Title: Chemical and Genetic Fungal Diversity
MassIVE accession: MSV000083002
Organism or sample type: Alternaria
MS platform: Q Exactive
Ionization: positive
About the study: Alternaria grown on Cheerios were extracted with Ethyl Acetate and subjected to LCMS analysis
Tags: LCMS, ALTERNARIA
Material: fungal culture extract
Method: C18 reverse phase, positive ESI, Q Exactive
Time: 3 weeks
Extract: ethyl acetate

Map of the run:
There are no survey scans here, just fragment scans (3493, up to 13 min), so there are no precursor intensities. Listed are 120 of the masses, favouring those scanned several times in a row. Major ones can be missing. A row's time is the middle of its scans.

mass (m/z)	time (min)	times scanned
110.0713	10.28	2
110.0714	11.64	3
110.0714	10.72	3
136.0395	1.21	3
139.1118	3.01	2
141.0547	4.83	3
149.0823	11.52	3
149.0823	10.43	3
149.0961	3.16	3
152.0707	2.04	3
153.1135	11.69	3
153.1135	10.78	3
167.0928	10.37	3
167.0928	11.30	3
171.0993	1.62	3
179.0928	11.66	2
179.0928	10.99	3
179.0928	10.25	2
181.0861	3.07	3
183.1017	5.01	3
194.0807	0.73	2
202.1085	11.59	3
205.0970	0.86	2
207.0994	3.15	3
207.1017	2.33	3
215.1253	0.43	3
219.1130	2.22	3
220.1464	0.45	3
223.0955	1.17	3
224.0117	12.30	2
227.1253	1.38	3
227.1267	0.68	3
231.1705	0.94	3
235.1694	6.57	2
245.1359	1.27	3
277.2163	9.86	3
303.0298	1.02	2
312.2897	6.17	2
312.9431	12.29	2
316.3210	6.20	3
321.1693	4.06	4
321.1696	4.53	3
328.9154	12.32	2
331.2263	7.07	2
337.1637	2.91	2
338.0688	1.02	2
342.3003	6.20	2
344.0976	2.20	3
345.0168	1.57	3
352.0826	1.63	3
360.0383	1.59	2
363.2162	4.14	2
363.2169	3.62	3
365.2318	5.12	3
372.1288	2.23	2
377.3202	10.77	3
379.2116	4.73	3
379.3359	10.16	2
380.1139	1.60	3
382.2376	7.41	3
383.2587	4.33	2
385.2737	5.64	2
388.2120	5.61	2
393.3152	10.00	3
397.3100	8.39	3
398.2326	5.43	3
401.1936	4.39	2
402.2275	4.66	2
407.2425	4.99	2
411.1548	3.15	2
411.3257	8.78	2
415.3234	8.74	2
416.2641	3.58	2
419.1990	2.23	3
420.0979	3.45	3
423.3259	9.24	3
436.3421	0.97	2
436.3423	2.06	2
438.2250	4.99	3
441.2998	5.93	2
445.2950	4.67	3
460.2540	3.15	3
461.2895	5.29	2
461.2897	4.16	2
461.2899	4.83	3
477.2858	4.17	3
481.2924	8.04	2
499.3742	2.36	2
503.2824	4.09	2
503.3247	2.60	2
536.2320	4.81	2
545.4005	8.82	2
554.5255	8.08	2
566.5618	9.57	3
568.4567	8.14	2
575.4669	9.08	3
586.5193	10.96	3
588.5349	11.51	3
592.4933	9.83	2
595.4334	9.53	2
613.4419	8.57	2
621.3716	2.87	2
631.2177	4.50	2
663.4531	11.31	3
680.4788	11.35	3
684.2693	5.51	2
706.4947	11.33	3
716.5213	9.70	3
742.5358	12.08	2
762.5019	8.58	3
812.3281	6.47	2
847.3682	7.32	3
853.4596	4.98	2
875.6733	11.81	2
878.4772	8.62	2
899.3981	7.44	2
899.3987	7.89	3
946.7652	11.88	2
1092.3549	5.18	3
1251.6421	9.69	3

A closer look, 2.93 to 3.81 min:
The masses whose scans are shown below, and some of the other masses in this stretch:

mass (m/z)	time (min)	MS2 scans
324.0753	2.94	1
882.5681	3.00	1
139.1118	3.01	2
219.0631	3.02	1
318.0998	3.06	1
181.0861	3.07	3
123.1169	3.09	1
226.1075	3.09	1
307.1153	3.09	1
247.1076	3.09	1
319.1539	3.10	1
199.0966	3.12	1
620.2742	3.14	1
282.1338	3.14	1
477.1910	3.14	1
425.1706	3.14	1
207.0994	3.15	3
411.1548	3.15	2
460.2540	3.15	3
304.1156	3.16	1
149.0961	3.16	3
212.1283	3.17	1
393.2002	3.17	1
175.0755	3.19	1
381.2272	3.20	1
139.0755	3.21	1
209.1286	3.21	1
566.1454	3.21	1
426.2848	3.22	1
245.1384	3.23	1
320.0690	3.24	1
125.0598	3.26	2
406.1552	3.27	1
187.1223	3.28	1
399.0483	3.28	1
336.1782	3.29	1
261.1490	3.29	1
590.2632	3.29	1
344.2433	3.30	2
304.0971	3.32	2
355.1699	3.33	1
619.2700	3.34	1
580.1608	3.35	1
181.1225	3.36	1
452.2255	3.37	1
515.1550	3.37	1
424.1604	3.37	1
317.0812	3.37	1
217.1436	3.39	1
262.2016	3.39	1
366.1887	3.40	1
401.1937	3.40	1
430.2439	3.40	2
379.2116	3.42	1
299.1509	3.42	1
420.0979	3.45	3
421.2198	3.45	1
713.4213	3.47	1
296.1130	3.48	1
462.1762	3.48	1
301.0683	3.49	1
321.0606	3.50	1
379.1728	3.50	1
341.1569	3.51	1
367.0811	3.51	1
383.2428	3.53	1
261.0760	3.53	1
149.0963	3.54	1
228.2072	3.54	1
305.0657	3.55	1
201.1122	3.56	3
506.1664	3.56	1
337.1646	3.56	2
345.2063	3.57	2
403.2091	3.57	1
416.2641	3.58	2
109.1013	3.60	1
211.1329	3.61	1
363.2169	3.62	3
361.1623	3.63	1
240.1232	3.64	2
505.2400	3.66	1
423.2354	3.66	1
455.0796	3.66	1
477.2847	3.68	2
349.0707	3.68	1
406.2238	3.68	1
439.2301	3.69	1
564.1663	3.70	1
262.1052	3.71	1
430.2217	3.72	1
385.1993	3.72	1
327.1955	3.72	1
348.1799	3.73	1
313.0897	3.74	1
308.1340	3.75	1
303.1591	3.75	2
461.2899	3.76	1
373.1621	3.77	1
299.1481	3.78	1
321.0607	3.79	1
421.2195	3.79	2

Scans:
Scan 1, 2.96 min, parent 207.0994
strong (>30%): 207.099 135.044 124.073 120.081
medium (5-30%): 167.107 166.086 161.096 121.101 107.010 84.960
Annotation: Low-mass fragments fit 167.107 C10H15O2+, 121.101 C9H13+. Formula: undetermined. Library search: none.

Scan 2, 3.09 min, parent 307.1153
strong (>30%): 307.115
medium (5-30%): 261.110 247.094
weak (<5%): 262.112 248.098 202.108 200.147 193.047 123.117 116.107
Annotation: C14H20NaO6+; most likely C14H20O6 as [M+Na]+. No structure assigned.
Assigned peaks:
- 307.115: C14H20NaO6+ precursor
- 261.110: C13H18NaO4+ (CH2O2 lost)
- 247.094: C12H16NaO4+ (C2H4O2 lost)
- 193.047: C8H10NaO4+ (C6H10O2 lost)
- 123.117: C9H15+ (C5H5NaO6 lost)

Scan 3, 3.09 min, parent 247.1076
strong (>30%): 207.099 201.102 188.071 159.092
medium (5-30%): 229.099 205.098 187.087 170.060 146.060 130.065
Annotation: [M+H]+, C13H14N2O3, CC(O)=NC(Cc1c[nH]c2ccccc12)C(=O)O, N-Acetyltryptophan [level 2].
Assigned peaks:
- 201.102: C12H13N2O+ (CH2O2 lost)
- 188.071: C11H10NO2+ (C2H5NO lost)
- 187.087: C11H11N2O+ (C2H4O2 lost)
- 170.060: C11H8NO+ (C2H7NO2 lost)
- 159.092: C10H11N2+ tryptophan immonium
- 146.060: C9H8NO+ (C4H7NO2 lost)
- 130.065: C9H8N+ indolylmethyl (quinolinium)

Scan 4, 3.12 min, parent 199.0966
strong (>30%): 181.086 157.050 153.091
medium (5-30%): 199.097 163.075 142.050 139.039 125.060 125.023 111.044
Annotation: C10H15O4+; most likely C10H14O4 as [M+H]+. No structure assigned.
Assigned peaks:
- 199.097: C10H15O4+ precursor
- 181.086: C10H13O3+ (H2O lost)
- 163.075: C10H11O2+ (2 H2O lost)
- 157.050: C7H9O4+ (C3H6 lost)
- 153.091: C9H13O2+ (CH2O2 lost)
- 139.039: C7H7O3+ (C3H8O lost)
- 125.060: C7H9O2+ (C3H6O2 lost)
- 125.023: C6H5O3+ (C4H10O lost)
- 111.044: C6H7O2+ (C4H8O2 lost)

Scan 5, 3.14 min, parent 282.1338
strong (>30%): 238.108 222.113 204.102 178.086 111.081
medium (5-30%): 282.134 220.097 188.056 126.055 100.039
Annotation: C14H20NO5+; most likely C14H19NO5 as [M+H]+. No structure assigned.
Assigned peaks:
- 282.134: C14H20NO5+ precursor
- 238.108: C12H16NO4+ (C2H4O lost)
- 222.113: C12H16NO3+ (C2H4O2 lost)
- 220.097: C12H14NO3+ (C2H6O2 lost)
- 204.102: C12H14NO2+ (C2H6O3 lost)
- 188.056: C7H10NO5+ (C7H10 lost)
- 178.086: C10H12NO2+ (C4H8O3 lost)
- 126.055: C6H8NO2+ (C8H12O3 lost)
- 111.081: C7H11O+ (C7H9NO4 lost)
- 100.039: C4H6NO2+ (C10H14O3 lost)

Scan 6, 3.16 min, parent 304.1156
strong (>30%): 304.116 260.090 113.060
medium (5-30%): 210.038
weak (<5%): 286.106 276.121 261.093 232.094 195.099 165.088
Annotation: Comes out with scan 5, and together they fit one molecule, C14H19NO5, as [M+H]+ there and [M+Na]+ here. That would make the ion C14H19NNaO5+.
Assigned peaks:
- 304.116: C14H19NNaO5+ precursor
- 286.106: C14H17NNaO4+ (H2O lost)
- 276.121: C13H19NNaO4+ (CO lost)
- 260.090: C12H15NNaO4+ (C2H4O lost)
- 232.094: C11H15NNaO3+ (C3H4O2 lost)
- 210.038: C7H9NNaO5+ (C7H10 lost)
- 195.099: C9H16NaO3+ (C5H3NO2 lost)
- 165.088: C8H14NaO2+ (C6H5NO3 lost)
- 113.060: C6H9O2+ (C8H10NNaO3 lost)

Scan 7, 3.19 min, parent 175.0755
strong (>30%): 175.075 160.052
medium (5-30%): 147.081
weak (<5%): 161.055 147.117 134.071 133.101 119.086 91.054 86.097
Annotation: Composition C11H11O2+; not identified further.
Chance of each structure for C11H10O2 [M+H]+:
- 4-Methoxy-1-naphthol, COc1ccc(O)c2ccccc12: 37%
- 8-Methoxynaphthalene-1-ol, COc1cccc2cccc(O)c12: 6%
- 5-methoxynaphthalen-1-ol, COc1cccc2c(O)cccc12: 6%
- none of these: 51%
Assigned peaks:
- 175.075: C11H11O2+ precursor
- 160.052: C10H8O2+•
- 147.081: C10H11O+ (CO lost)
- 119.086: C9H11+ (C2O2 lost)
- 91.054: C7H7+ (C4H4O2 lost)

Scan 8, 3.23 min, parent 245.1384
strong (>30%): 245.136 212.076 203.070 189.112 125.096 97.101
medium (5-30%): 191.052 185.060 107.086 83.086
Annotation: Precursor loses C6H10O5 to 83.086. Low-mass fragments fit 125.096 C8H13O+, 107.086 C8H11+, 97.101 C7H13+, 83.086 C6H11+. Formula: undetermined. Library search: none.

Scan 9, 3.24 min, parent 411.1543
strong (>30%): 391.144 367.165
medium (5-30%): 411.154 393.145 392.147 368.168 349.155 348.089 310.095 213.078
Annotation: C22H23N2O6+; most likely C22H22N2O6 as [M+H]+. No structure assigned.
Assigned peaks:
- 411.154: C22H23N2O6+ precursor
- 393.145: C22H21N2O5+ (H2O lost)
- 367.165: C21H23N2O4+ (CO2 lost)
- 349.155: C21H21N2O3+ (CH2O3 lost)
- 310.095: C17H14N2O4+•

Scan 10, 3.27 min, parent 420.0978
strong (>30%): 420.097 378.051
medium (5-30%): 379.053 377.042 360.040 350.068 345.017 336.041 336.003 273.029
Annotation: Reads as iron adduct ion (FeC18H24N2O6+).

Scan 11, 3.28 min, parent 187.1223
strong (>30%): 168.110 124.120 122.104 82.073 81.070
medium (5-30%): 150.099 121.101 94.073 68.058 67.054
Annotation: Low-mass fragments fit 121.101 C9H13+, 81.070 C6H9+, 67.054 C5H7+. Formula: undetermined. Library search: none.

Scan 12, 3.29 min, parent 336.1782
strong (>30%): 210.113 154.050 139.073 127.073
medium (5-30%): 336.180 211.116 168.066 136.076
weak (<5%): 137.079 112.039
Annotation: Best ion formula, uncertain: C16H27NNaO5+. This ion alone may not settle the call.
Assigned peaks:
- 336.180: C16H27NNaO5+ precursor
- 210.113: C11H16NO3+ (C5H11NaO2 lost)
- 168.066: C8H10NO3+ (C8H17NaO2 lost)
- 154.050: C7H8NO3+ (C9H19NaO2 lost)
- 139.073: C6H12NaO2+ (C10H15NO3 lost)
- 136.076: C8H10NO+
- 127.073: C5H12NaO2+

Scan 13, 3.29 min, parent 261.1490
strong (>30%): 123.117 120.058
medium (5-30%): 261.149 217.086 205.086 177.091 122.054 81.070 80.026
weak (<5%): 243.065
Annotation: Best ion formula, uncertain: C16H21O3+. A better scan would help confirm this.
Assigned peaks:
- 261.149: C16H21O3+ precursor
- 217.086: C13H13O3+ (C3H8 lost)
- 205.086: C12H13O3+ (C4H8 lost)
- 177.091: C11H13O2+ (C5H8O lost)
- 123.117: C9H15+ (C7H6O3 lost)
- 120.058: C8H8O+•
- 81.070: C6H9+ (C10H12O3 lost)
- 80.026: C5H4O+•

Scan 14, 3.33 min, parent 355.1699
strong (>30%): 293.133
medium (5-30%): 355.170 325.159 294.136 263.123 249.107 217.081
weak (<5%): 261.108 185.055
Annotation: Best ion formula, uncertain: C12H24N6NaO5+.
Chance of each structure for C12H24N6O5 [M+Na]+:
- COCN(COC)c1nc(NCO)nc(N(COC)COC)n1: 20%
- COCNc1nc(N(CO)COC)nc(N(COC)COC)n1: 15%
- none of these: 65%
Assigned peaks:
- 355.170: C12H24N6NaO5+ precursor
- 325.159: C11H22N6NaO4+ (CH2O lost)
- 293.133: C10H18N6NaO3+ (C2H6O2 lost)
- 263.123: C9H16N6NaO2+ (C3H8O3 lost)
- 249.107: C8H14N6NaO2+ (C4H10O3 lost)

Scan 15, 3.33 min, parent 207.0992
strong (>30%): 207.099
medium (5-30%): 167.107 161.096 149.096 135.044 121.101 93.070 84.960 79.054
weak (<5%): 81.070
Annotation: Low-mass fragments fit 167.107 C10H15O2+, 121.101 C9H13+, 93.070 C7H9+, 81.070 C6H9+, 79.054 C6H7+. Candidate ion formulas, none certain: C10H16NaO3+, score 0.15. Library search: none.

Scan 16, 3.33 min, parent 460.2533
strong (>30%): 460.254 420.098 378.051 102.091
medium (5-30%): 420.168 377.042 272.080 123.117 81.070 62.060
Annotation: Best ion formula, uncertain: C22H38NO9+. A better scan would help confirm this.

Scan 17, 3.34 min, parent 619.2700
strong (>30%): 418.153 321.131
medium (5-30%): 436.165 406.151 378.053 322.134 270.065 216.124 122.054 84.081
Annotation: Low-mass fragments fit 84.081 C5H10N+. Formula: undetermined. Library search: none.

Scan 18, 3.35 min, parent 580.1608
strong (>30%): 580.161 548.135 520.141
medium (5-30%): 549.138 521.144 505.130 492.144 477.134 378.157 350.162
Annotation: Precursor loses CH4O to 548.135, C2H4O2 to 520.141. Formula: undetermined. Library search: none.

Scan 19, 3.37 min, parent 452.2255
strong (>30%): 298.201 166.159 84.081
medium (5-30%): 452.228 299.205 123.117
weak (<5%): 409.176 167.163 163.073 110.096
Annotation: [M+Na]+ of C21H35NO8; best candidate, uncertain: COC(=O)CCC(=O)OCCN1C(C)(C)CC(OC(=O)CCC(=O)OC)CC1(C)C.
Chance of each structure for C21H35NO8 [M+Na]+:
- COC(=O)CCC(=O)OCCN1C(C)(C)CC(OC(=O)CCC(=O)OC)CC1(C)C: 52%
- none of these: 48%
Assigned peaks:
- 452.228: C21H35NNaO8+ precursor
- 298.201: C16H28NO4+ (C5H7NaO4 lost)
- 166.159: C11H20N+
- 123.117: C9H15+
- 110.096: C7H12N+
- 84.081: C5H10N+

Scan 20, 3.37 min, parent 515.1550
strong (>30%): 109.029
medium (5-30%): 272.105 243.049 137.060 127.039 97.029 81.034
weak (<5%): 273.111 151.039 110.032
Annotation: Low-mass fragments fit 137.060 C8H9O2+, 127.039 C6H7O3+, 109.029 C6H5O2+, 97.029 C5H5O2+, 81.034 C5H5O+. Formula: undetermined. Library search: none.

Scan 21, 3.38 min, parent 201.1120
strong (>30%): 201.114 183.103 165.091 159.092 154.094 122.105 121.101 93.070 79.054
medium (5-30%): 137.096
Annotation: Composition C10H17O4+; not identified further. A better scan would help confirm this.

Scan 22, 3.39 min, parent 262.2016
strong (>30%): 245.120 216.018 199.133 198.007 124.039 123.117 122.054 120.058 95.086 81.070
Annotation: C13H28NO4+; most likely C13H24O4 as [M+NH4]+. No structure assigned. A better scan would help confirm this.
Assigned peaks:
- 199.133: C11H19O3+
- 123.117: C9H15+
- 120.058: C8H8O+•
- 95.086: C7H11+
- 81.070: C6H9+

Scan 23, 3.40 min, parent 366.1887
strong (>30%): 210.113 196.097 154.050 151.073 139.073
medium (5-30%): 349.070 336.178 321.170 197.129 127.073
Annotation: Precursor loses CH2O to 336.178. Low-mass fragments fit 154.050 C7H8NO3+. Candidate ion formulas, none certain: C17H29NNaO6+, score 0.09. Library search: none.

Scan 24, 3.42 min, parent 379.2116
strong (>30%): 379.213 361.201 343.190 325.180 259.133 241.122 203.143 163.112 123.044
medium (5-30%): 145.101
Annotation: C21H31O6+; most likely C21H30O6 as [M+H]+. No structure assigned.
Assigned peaks:
- 379.213: C21H31O6+ precursor
- 361.201: C21H29O5+ (H2O lost)
- 343.190: C21H27O4+ (2 H2O lost)
- 325.180: C21H25O3+ (3 H2O lost)
- 259.133: C16H19O3+ (C5H12O3 lost)
- 203.143: C14H19O+ (C7H12O5 lost)
- 163.112: C11H15O+
- 145.101: C11H13+
- 123.044: C7H7O2+

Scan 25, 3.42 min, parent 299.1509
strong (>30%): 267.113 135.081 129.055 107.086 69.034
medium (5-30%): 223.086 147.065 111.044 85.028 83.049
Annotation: Low-mass fragments fit 147.065 C6H11O4+, 135.081 C9H11O+, 129.055 C6H9O3+, 111.044 C6H7O2+, 107.086 C8H11+, 85.028 C4H5O2+, 83.049 C5H7O+, 69.034 C4H5O+. Formula: undetermined. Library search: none.

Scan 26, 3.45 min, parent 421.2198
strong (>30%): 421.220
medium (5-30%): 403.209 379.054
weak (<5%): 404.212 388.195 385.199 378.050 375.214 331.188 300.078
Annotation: Best ion formula, uncertain: C21H34NaO7+. A better scan would help confirm this.
Assigned peaks:
- 421.220: C21H34NaO7+ precursor
- 403.209: C21H32NaO6+ (H2O lost)
- 375.214: C20H32NaO5+ (CH2O2 lost)
- 331.188: C18H28NaO4+ (C3H6O3 lost)

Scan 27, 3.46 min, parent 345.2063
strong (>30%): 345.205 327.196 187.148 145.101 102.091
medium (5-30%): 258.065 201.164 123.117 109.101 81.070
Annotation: Composition C21H29O4+; not identified further.
Assigned peaks:
- 345.205: C21H29O4+ precursor
- 327.196: C21H27O3+ (H2O lost)
- 201.164: C15H21+ (C6H8O4 lost)
- 187.148: C14H19+ (C7H10O4 lost)
- 145.101: C11H13+
- 123.117: C9H15+
- 109.101: C8H13+
- 81.070: C6H9+

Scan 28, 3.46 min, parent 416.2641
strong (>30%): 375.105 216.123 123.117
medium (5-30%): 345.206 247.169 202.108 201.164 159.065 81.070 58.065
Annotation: Best ion formula, uncertain: C21H38NO7+. A better scan would help confirm this.
Assigned peaks:
- 345.206: C21H29O4+
- 216.123: C10H18NO4+
- 202.108: C9H16NO4+
- 201.164: C15H21+
- 159.065: C7H11O4+
- 123.117: C9H15+
- 81.070: C6H9+

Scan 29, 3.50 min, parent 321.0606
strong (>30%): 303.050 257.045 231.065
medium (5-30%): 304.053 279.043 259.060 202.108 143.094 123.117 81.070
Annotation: [M+H]+ of C15H12O8; a weak lead is alternarian acid, COc1cc(O)c(C(=O)O)c(-c2c(C)cc(C(=O)O)oc2=O)c1 or something close to it.
Assigned peaks:
- 303.050: C15H11O7+ (H2O lost)
- 259.060: C14H11O5+ (CH2O3 lost)
- 257.045: C14H9O5+ (CH2O2 + H2O lost)
- 231.065: C13H11O4+ (C2H2O4 lost)

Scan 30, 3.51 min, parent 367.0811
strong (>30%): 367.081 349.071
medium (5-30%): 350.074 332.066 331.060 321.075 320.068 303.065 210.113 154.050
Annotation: Precursor loses H2O to 349.071, 2 H2O to 331.060, CH2O2 + H2O to 303.065. Low-mass fragments fit 154.050 C7H8NO3+. Candidate ion formulas, none certain: C12H19N2O9S+, score 0.12. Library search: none.

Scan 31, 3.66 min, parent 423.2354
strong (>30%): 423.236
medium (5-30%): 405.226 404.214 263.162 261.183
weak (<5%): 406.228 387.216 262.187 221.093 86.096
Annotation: Precursor loses H2O to 405.226, C6H10O5 to 261.183. Low-mass fragments fit 86.096 C5H12N+. Formula: undetermined. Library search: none.

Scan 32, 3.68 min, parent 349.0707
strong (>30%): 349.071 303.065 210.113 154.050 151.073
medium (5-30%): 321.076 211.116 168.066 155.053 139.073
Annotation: Precursor loses CO to 321.076, CH2O2 to 303.065. Low-mass fragments fit 168.066 C8H10NO3+, 154.050 C7H8NO3+. Formula: undetermined. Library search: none.

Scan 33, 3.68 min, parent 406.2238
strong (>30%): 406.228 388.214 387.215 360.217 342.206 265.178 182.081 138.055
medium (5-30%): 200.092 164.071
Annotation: C22H32NO6+; most likely C22H31NO6 as [M+H]+. No structure assigned.
Assigned peaks:
- 360.217: C21H30NO4+ (CH2O2 lost)
- 342.206: C21H28NO3+ (CH2O2 + H2O lost)
- 200.092: C9H14NO4+
- 182.081: C9H12NO3+
- 164.071: C9H10NO2+
- 138.055: C7H8NO2+

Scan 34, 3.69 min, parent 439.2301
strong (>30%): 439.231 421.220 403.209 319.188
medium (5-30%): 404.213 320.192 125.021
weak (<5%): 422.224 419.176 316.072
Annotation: C21H36NaO8+; most likely C21H36O8 as [M+Na]+. No structure assigned.
Chance of each structure for C21H36O8 [M+Na]+:
- CC1CC2(CO2)C(O)C(C)C(O)C(C)C(=O)OC(C(C)O)C(C)C(O)C(C)C1=O: 12%
- CCC1OC(=O)C(C)C(O)C(C)C(=O)C(C)(O)CC(C)C(=O)C(C)C(O)C1(C)O (in silico): 4%
- none of these: 84%
Assigned peaks:
- 439.231: C21H36NaO8+ precursor
- 421.220: C21H34NaO7+ (H2O lost)
- 319.188: C17H28NaO4+ (C4H8O4 lost)
- 125.021: C4H6NaO3+

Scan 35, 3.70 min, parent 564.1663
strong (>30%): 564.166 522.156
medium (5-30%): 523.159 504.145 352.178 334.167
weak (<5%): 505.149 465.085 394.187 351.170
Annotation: Precursor loses C2H2O to 522.156, C2H4O2 to 504.145. Formula: undetermined. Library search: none.

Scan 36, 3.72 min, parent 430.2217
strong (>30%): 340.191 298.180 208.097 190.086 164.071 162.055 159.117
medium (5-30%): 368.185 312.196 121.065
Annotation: Composition C24H32NO6+; not identified further.
Assigned peaks:
- 368.185: C22H26NO4+ (C2H6O2 lost)
- 340.191: C21H26NO3+ (C3H6O3 lost)
- 312.196: C20H26NO2+ (C4H6O4 lost)
- 298.180: C19H24NO2+ (C5H8O4 lost)
- 208.097: C11H14NO3+
- 190.086: C11H12NO2+
- 164.071: C9H10NO2+
- 162.055: C9H8NO2+
- 159.117: C12H15+
- 121.065: C8H9O+

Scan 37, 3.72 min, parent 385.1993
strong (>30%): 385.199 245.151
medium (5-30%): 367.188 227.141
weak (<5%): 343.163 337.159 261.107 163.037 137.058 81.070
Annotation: C21H30NaO5+; most likely C21H30O5 as [M+Na]+. No structure assigned.
Assigned peaks:
- 385.199: C21H30NaO5+ precursor
- 367.188: C21H28NaO4+ (H2O lost)
- 245.151: C14H22NaO2+ (C7H8O3 lost)
- 227.141: C14H20NaO+ (C7H10O4 lost)
- 163.037: C7H8NaO3+
- 137.058: C6H10NaO2+
- 81.070: C6H9+

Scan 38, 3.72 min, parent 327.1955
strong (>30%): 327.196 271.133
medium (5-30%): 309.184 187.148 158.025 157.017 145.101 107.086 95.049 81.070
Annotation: Precursor loses C4H8 to 271.133. Low-mass fragments fit 145.101 C11H13+, 107.086 C8H11+, 95.049 C6H7O+, 81.070 C6H9+. Formula: undetermined. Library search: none.

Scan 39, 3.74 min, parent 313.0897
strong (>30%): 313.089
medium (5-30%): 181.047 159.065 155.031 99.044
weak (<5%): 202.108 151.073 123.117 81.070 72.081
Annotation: C12H18NaO8+; most likely C12H18O8 as [M+Na]+. No structure assigned.
Assigned peaks:
- 313.089: C12H18NaO8+ precursor
- 181.047: C7H10NaO4+ (C5H8O4 lost)
- 159.065: C7H11O4+ (C5H7NaO4 lost)
- 155.031: C5H8NaO4+ (C7H10O4 lost)
- 151.073: C7H12NaO2+ (C5H6O6 lost)
- 123.117: C9H15+ (C3H3NaO8 lost)
- 99.044: C5H7O2+
- 81.070: C6H9+

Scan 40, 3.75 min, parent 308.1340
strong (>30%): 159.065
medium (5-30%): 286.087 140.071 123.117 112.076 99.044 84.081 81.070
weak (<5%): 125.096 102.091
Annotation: Elutes with scan 39, and the two masses fit one molecule, C12H18O8, as [M+Na]+ there and [M+NH4]+ here. That would make the ion C12H22NO8+.
Assigned peaks:
- 159.065: C7H11O4+ (C5H11NO4 lost)
- 125.096: C8H13O+ (C4H9NO7 lost)
- 123.117: C9H15+ (C3H7NO8 lost)
- 99.044: C5H7O2+
- 81.070: C6H9+

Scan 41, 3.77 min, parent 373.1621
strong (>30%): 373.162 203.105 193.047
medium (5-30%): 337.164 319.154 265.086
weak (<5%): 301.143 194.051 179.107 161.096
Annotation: C19H26NaO6+; most likely C19H26O6 as [M+Na]+. No structure assigned.
Assigned peaks:
- 373.162: C19H26NaO6+ precursor
- 337.164: C18H25O6+ (CHNa lost)
- 319.154: C18H23O5+ (CH3NaO lost)
- 301.143: C18H21O4+
- 203.105: C11H16NaO2+ (C8H10O4 lost)
- 193.047: C8H10NaO4+ (C11H16O2 lost)
- 179.107: C11H15O2+ (C8H11NaO4 lost)
- 161.096: C11H13O+

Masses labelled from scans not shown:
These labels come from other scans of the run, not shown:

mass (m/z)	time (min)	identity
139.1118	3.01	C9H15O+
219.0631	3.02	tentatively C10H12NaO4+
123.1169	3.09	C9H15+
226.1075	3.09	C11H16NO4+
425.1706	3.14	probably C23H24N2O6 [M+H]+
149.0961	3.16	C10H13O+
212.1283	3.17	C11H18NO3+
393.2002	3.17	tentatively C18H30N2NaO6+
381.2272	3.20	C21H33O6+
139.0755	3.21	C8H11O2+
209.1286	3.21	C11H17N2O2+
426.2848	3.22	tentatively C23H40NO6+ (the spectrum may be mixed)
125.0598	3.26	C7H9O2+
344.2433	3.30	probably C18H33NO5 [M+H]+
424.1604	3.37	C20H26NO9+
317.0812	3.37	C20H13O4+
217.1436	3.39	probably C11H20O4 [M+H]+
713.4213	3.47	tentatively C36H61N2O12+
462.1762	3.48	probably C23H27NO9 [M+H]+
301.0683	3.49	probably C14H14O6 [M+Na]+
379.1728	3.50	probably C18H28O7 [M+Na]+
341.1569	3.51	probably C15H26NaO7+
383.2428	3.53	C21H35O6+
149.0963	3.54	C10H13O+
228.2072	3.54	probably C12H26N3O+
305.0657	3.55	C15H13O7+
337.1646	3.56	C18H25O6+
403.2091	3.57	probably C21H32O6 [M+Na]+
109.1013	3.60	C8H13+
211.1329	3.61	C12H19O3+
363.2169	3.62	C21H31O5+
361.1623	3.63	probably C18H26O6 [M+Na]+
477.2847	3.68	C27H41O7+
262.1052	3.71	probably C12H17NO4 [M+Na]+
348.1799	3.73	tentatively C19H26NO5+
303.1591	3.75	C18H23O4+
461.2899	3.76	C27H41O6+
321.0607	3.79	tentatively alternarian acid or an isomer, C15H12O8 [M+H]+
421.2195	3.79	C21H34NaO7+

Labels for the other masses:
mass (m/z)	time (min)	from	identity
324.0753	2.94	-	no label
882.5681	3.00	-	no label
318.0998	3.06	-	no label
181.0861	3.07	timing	probably [M+H-H2O]+ of the molecule that gives 199.0966 (C10H14O4)
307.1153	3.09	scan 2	probably C14H20O6 [M+Na]+
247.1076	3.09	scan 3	putatively N-Acetyltryptophan, C13H14N2O3 [M+H]+
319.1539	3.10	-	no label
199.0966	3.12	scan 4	probably C10H14O4 [M+H]+
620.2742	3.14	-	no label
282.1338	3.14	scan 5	probably C14H19NO5 [M+H]+
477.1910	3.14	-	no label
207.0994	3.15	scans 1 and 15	no label
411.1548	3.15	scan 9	probably C22H22N2O6 [M+H]+
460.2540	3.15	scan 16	tentatively C22H38NO9+
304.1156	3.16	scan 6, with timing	probably [M+Na]+ of the molecule that gives 282.1338 (C14H19NO5)
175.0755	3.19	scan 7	C11H11O2+
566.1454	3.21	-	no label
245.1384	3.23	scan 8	no label
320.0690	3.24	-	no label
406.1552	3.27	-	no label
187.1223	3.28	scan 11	no label
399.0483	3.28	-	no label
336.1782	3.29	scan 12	tentatively C16H27NNaO5+
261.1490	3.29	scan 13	tentatively C16H21O3+
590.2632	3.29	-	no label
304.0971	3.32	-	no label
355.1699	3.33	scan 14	tentatively C12H24N6NaO5+
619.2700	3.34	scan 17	no label
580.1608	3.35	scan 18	no label
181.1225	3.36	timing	probably [M+H-2H2O]+ of the molecule that gives 217.1436 (C11H20O4)
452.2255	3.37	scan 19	tentatively COC(=O)CCC(=O)OCCN1C(C)(C)CC(OC(=O)CCC(=O)OC)CC1(C)C, C21H35NO8 [M+Na]+, usually a lab contaminant
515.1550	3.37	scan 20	no label
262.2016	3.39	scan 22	probably C13H24O4 [M+NH4]+
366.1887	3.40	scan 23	no label
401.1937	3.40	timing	probably [M+Na]+ of the molecule that gives 379.2116 (C21H30O6)
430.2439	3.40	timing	probably [M+H]+ of the molecule that gives 452.2255 (C21H35NO8), usually a lab contaminant
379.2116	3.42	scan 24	probably C21H30O6 [M+H]+
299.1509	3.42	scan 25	no label
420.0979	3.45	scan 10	probably an iron adduct ion
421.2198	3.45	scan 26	tentatively C21H34NaO7+
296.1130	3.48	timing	probably [M+NH4]+ of the molecule that gives 301.0683 (C14H14O6)
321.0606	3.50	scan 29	tentatively alternarian acid or an isomer, C15H12O8 [M+H]+
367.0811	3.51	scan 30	no label
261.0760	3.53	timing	probably [M+H-H2O]+ of the molecule that gives 301.0683 (C14H14O6)
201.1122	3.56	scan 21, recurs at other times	probably C10H17O4+ (perhaps background, or a peak's tail)
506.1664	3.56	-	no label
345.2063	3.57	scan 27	C21H29O4+
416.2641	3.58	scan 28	tentatively C21H38NO7+
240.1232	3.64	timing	probably [M+H]+ of the molecule that gives 262.1052 (C12H17NO4)
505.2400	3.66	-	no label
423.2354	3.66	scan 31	no label
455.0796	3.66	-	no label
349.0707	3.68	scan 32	no label
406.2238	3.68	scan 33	probably C22H31NO6 [M+H]+
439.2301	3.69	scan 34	probably C21H36O8 [M+Na]+
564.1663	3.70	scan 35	no label
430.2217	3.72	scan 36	C24H32NO6+
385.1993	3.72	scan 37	probably C21H30O5 [M+Na]+
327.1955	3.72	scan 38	no label
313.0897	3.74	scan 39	probably C12H18O8 [M+Na]+
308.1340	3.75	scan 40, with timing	probably [M+NH4]+ of the molecule that gives 313.0897 (C12H18O8)
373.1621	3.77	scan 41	probably C19H26O6 [M+Na]+
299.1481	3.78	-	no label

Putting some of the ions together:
- At 3.12 min, 2 masses probably come from one molecule, C10H14O4: 199.0966 [M+H]+ and 181.0861 [M+H-H2O]+.
- At 3.14 min, 2 masses probably come from one molecule, C14H19NO5: 282.1338 [M+H]+ and 304.1156 [M+Na]+.
- At 3.37 min, 2 masses probably come from one molecule, tentatively COC(=O)CCC(=O)OCCN1C(C)(C)CC(OC(=O)CCC(=O)OC)CC1(C)C (C21H35NO8), usually a lab contaminant: 452.2255 [M+Na]+ and 430.2439 [M+H]+.
- At 3.39 min, 2 masses probably come from one molecule, C11H20O4: 217.1436 [M+H]+ and 181.1225 [M+H-2H2O]+.
- At 3.42 min, 2 masses probably come from one molecule, C21H30O6: 379.2116 [M+H]+ and 401.1937 [M+Na]+.
- At 3.49 min, 3 masses probably come from one molecule, C14H14O6: 301.0683 [M+Na]+, 296.1130 [M+NH4]+ and 261.0760 [M+H-H2O]+.
- At 3.71 min, 2 masses probably come from one molecule, C12H17NO4: 262.1052 [M+Na]+ and 240.1232 [M+H]+.
- At 3.74 min, 2 masses probably come from one molecule, C12H18O8: 313.0897 [M+Na]+ and 308.1340 [M+NH4]+.